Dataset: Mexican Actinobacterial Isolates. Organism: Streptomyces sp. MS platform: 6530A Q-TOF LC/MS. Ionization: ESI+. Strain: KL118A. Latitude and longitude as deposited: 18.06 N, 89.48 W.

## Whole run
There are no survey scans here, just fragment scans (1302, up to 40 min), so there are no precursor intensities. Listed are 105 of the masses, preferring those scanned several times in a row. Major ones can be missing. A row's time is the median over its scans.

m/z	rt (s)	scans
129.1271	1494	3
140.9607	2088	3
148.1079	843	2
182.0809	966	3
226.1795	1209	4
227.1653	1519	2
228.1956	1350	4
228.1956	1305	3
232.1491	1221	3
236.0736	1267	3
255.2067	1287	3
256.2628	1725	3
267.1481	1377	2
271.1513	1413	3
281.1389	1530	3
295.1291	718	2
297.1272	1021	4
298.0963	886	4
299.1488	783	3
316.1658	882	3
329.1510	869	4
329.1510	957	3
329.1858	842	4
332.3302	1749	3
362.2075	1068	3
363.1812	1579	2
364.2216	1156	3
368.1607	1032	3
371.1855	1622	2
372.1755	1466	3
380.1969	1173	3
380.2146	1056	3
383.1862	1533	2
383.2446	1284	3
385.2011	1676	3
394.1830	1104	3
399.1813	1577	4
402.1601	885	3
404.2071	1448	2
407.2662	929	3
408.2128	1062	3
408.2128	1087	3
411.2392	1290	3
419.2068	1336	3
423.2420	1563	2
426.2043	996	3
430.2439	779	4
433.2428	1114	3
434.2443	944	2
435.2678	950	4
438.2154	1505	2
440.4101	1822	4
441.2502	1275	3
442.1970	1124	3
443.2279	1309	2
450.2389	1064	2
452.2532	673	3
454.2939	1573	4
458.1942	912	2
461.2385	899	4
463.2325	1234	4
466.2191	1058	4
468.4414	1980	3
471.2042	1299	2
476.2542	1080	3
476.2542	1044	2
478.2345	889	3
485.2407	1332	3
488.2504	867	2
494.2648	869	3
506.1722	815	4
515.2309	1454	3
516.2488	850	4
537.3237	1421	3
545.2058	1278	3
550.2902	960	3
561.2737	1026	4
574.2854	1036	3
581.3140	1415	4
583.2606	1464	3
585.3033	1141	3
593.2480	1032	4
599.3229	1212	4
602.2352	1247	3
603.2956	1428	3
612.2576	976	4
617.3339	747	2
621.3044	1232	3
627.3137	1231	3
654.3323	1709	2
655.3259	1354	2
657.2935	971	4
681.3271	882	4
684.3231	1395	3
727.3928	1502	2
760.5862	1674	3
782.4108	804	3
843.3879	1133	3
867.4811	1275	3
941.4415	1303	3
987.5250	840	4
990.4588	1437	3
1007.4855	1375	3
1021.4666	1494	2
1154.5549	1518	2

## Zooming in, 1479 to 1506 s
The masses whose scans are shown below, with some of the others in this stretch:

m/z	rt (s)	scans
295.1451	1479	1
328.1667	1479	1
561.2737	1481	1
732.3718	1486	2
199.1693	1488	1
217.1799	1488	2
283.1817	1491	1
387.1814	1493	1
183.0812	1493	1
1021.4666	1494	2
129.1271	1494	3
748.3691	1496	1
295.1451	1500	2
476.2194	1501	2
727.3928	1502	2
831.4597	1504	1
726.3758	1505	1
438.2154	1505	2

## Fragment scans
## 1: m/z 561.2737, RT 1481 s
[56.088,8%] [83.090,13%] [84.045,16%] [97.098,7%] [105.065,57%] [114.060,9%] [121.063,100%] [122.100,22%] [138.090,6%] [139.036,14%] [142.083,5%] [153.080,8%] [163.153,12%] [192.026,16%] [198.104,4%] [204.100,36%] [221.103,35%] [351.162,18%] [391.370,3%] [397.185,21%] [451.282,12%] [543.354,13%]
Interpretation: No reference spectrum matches. Formula: undetermined. Low-mass fragments fit 163.153 C6H19N4O+, 84.045 C4H6NO+. Commonly read as 84.045 (glutamate or glutamine fragment), though other structures fit.

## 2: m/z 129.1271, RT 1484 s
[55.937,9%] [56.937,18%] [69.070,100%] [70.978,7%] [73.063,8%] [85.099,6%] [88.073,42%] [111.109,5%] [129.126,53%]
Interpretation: C8H17O+; most likely C8H16O as [M+H]+. No structure assigned. A better scan would help confirm this.
Peak formulas, by exact mass:
  69.070: C5H9+ (C3H8O lost)
  73.063: C4H9O+ (C4H8 lost)
  85.099: C6H13+ (C2H4O lost)
  129.126: C8H17O+ precursor

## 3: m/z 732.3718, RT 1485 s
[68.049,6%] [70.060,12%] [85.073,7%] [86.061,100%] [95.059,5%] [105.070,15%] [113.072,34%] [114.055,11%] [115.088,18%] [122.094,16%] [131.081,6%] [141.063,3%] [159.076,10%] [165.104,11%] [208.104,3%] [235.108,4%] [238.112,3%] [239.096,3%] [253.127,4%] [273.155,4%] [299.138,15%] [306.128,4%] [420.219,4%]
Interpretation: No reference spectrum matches. Formula: undetermined. Low-mass fragments fit 113.072 C5H9N2O+, 86.061 C4H8NO+.

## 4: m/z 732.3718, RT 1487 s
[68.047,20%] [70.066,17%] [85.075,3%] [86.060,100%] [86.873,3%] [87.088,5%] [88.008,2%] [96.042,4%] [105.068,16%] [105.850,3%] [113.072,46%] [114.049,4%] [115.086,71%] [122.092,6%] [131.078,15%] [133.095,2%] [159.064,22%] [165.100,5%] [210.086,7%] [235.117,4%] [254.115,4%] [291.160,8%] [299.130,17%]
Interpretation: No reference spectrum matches. Formula: undetermined. Low-mass fragments fit 115.086 C5H11N2O+, 113.072 C5H9N2O+, 86.060 C4H8NO+, 70.066 C4H8N+. Commonly read as 70.066 (proline immonium), though other structures fit.

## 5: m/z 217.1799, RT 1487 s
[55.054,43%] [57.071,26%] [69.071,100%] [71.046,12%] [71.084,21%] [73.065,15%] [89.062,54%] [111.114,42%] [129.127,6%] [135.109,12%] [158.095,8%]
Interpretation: C12H25O3+; most likely C12H24O3 as [M+H]+. No structure assigned.
Candidates for C12H24O3 [M+H]+, with the chance of each:
  28% CC(C)C(=O)OCC(C)(C)C(O)C(C)C
  7% (1-hydroxy-2,2,4-trimethylpentan-3-yl) 2-methylpropanoate, CC(C)C(=O)OC(C(C)C)C(C)(C)CO
  3% 3-hydroxy-2,4,4-trimethylpentyl 2-methylpropanoate, CC(C)C(=O)OCC(C)C(O)C(C)(C)C
  3% CC(C)C(=O)OC(C(C)CO)C(C)(C)C
  59% other
Peak formulas, by exact mass:
  55.054: C4H7+ (C8H18O3 lost)
  57.071: C4H9+ (C8H16O3 lost)
  69.071: C5H9+ (C7H16O3 lost)
  71.084: C5H11+ (C7H14O3 lost)
  73.065: C4H9O+ (C8H16O2 lost)
  129.127: C8H17O+ (C4H8O2 lost)

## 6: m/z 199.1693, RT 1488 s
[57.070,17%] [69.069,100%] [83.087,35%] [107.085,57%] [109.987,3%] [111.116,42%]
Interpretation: The ion is C12H23O2+.
Peak formulas, by exact mass:
  57.070: C4H9+ (C8H14O2 lost)
  69.069: C5H9+ (C7H14O2 lost)
  83.087: C6H11+ (C6H12O2 lost)
  107.085: C8H11+
  111.116: C8H15+ (C4H8O2 lost)

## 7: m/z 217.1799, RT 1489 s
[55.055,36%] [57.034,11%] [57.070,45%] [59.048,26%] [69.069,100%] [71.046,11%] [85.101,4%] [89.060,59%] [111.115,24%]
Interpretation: C12H25O3+; most likely C12H24O3 as [M+H]+. No structure assigned.
Candidates for C12H24O3 [M+H]+, with the chance of each:
  28% CC(C)C(=O)OCC(C)(C)C(O)C(C)C
  7% (1-hydroxy-2,2,4-trimethylpentan-3-yl) 2-methylpropanoate, CC(C)C(=O)OC(C(C)C)C(C)(C)CO
  3% 3-hydroxy-2,4,4-trimethylpentyl 2-methylpropanoate, CC(C)C(=O)OCC(C)C(O)C(C)(C)C
  3% CC(C)C(=O)OC(C(C)CO)C(C)(C)C
  59% other
Peak formulas, by exact mass:
  55.055: C4H7+ (C8H18O3 lost)
  57.034: C3H5O+ (C9H20O2 lost)
  57.070: C4H9+ (C8H16O3 lost)
  59.048: C3H7O+ (C9H18O2 lost)
  69.069: C5H9+ (C7H16O3 lost)
  85.101: C6H13+ (C6H12O3 lost)
  111.115: C8H15+ (C4H10O3 lost)

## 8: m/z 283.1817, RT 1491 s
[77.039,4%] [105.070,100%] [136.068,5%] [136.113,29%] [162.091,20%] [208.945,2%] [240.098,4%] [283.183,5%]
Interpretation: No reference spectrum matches. Ranked ion formulas (unconfirmed): C18H23N2O+ 0.64. If right, neutral C18H22N2O, [M+H]+. Under C18H23N2O+: fragment formulas: 162.091 C10H12NO+, 105.070 C8H9+, 77.039 C6H5+.

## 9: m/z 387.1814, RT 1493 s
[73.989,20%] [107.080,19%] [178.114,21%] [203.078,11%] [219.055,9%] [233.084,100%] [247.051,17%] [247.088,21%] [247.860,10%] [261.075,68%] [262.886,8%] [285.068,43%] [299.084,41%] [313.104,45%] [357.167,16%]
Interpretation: Tentative composition C22H27O6+. A better scan would help confirm this. Much of the strong signal is not assigned to this ion.

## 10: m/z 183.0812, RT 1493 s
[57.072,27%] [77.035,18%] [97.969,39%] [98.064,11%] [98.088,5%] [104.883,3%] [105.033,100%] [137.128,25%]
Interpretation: [M+H]+ of C13H10O; best candidate, uncertain: Benzophenone, O=C(c1ccccc1)c1ccccc1. Much of the strong signal is not assigned to this ion.

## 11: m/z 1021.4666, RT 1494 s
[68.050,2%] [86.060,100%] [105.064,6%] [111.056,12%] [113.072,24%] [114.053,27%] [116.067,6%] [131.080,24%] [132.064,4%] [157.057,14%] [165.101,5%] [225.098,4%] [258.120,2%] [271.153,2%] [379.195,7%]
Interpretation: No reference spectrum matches. Formula: undetermined. Low-mass fragments fit 111.056 C5H7N2O+, 86.060 C4H8NO+.

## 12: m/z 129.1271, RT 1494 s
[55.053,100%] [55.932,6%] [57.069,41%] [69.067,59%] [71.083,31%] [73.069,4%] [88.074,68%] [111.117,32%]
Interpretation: The ion is C8H17O+. A better scan would help confirm this.
Peak formulas, by exact mass:
  55.053: C4H7+ (C4H10O lost)
  57.069: C4H9+ (C4H8O lost)
  111.117: C8H15+ (H2O lost)

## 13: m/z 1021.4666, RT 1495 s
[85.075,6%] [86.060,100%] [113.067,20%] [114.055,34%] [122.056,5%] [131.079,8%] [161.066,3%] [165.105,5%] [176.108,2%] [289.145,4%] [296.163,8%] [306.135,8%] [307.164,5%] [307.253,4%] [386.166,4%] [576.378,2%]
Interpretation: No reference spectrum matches. Formula: undetermined. Low-mass fragments fit 114.055 C5H8NO2+, 86.060 C4H8NO+, 85.075 C4H9N2+.

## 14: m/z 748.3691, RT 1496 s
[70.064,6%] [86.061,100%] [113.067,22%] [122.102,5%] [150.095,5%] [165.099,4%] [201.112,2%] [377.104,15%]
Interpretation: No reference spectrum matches. Formula: undetermined. Low-mass fragments fit 86.061 C4H8NO+, 70.064 C4H8N+.

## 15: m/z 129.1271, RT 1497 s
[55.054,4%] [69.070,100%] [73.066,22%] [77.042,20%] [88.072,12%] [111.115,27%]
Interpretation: The ion is C8H17O+.
Peak formulas, by exact mass:
  69.070: C5H9+ (C3H8O lost)
  111.115: C8H15+ (H2O lost)

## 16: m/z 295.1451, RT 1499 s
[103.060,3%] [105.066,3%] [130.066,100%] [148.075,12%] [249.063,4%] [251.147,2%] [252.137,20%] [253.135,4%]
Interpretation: Tentative composition C18H19N2O2+.
Peak formulas, by exact mass:
  130.066: C9H8N+ (C9H11NO2 lost)
  148.075: C9H10NO+ (C9H9NO lost)
  252.137: C17H18NO+ (HNCO lost)

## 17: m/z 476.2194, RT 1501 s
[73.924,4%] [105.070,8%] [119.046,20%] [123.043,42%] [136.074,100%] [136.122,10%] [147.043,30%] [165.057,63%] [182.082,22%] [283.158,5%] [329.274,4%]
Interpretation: [M+H]+ of C27H29N3O5; a weak lead is Phe-Phe-Tyr, NC(Cc1ccccc1)C(=O)NC(Cc1ccccc1)C(=O)NC(Cc1ccc(O)cc1)C(=O)O or something close to it.
Candidates for C27H29N3O5 [M+H]+, with the chance of each:
  37% Phe-Phe-Tyr, NC(Cc1ccccc1)C(=O)NC(Cc1ccccc1)C(=O)NC(Cc1ccc(O)cc1)C(=O)O
  13% Tyr-Phe-Phe, NC(Cc1ccc(O)cc1)C(=O)NC(Cc1ccccc1)C(=O)NC(Cc1ccccc1)C(=O)O
  50% other
Peak formulas, by exact mass:
  105.070: C8H9+
  119.046: C3H7N2O3+
  123.043: C7H7O2+
  136.074: C8H10NO+
  147.043: C9H7O2+
  182.082: C9H12NO3+

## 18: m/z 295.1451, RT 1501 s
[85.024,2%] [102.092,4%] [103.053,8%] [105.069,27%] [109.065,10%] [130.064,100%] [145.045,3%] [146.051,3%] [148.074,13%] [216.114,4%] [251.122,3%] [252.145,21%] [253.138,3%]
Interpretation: Tentative composition C18H19N2O2+.
Peak formulas, by exact mass:
  102.092: C5H12NO+ (C13H7NO lost)
  103.053: C8H7+ (C10H12N2O2 lost)
  105.069: C8H9+ (C10H10N2O2 lost)
  109.065: C7H9O+ (C11H10N2O lost)
  130.064: C9H8N+ (C9H11NO2 lost)
  148.074: C9H10NO+ (C9H9NO lost)

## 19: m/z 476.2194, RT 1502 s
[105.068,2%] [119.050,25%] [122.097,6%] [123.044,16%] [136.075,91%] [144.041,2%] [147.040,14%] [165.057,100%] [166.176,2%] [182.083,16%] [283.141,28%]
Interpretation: [M+H]+ of C27H29N3O5; a weak lead is Phe-Phe-Tyr, NC(Cc1ccccc1)C(=O)NC(Cc1ccccc1)C(=O)NC(Cc1ccc(O)cc1)C(=O)O or something close to it.
Candidates for C27H29N3O5 [M+H]+, with the chance of each:
  37% Phe-Phe-Tyr, NC(Cc1ccccc1)C(=O)NC(Cc1ccccc1)C(=O)NC(Cc1ccc(O)cc1)C(=O)O
  13% Tyr-Phe-Phe, NC(Cc1ccc(O)cc1)C(=O)NC(Cc1ccccc1)C(=O)NC(Cc1ccccc1)C(=O)O
  50% other
Peak formulas, by exact mass:
  119.050: C8H7O+
  122.097: C8H12N+
  123.044: C7H7O2+
  136.075: C8H10NO+
  147.040: C4H7N2O4+
  283.141: C17H19N2O2+ (C10H11NO3 lost)

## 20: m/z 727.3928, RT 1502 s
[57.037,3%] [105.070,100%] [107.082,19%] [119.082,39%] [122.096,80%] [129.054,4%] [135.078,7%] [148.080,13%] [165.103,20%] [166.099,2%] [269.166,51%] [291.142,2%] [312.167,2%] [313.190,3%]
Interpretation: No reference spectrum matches. Formula: undetermined. Low-mass fragments fit 122.096 C8H12N+.

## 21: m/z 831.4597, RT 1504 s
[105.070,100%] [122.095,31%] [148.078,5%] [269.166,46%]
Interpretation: Tentative composition C52H59N6O4+. This ion alone may not settle the call.
Peak formulas, by exact mass:
  105.070: C8H9+
  122.095: C8H12N+
  269.166: C17H21N2O+

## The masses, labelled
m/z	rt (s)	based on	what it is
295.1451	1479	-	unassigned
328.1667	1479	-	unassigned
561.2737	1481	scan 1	unassigned
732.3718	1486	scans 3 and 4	unassigned
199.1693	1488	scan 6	C12H23O2+
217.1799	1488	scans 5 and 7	probably C12H24O3 [M+H]+
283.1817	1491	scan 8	unassigned
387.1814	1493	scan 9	tentatively C22H27O6+ (the spectrum may be mixed)
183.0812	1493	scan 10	tentatively Benzophenone, C13H10O [M+H]+ (the spectrum may be mixed), usually a lab contaminant
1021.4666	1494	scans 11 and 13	unassigned
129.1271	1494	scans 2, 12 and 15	probably C8H16O [M+H]+
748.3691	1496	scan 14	unassigned
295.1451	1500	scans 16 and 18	tentatively C18H19N2O2+
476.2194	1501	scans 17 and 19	tentatively Phe-Phe-Tyr or an isomer, C27H29N3O5 [M+H]+
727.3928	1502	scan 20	unassigned
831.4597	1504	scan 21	tentatively C52H59N6O4+
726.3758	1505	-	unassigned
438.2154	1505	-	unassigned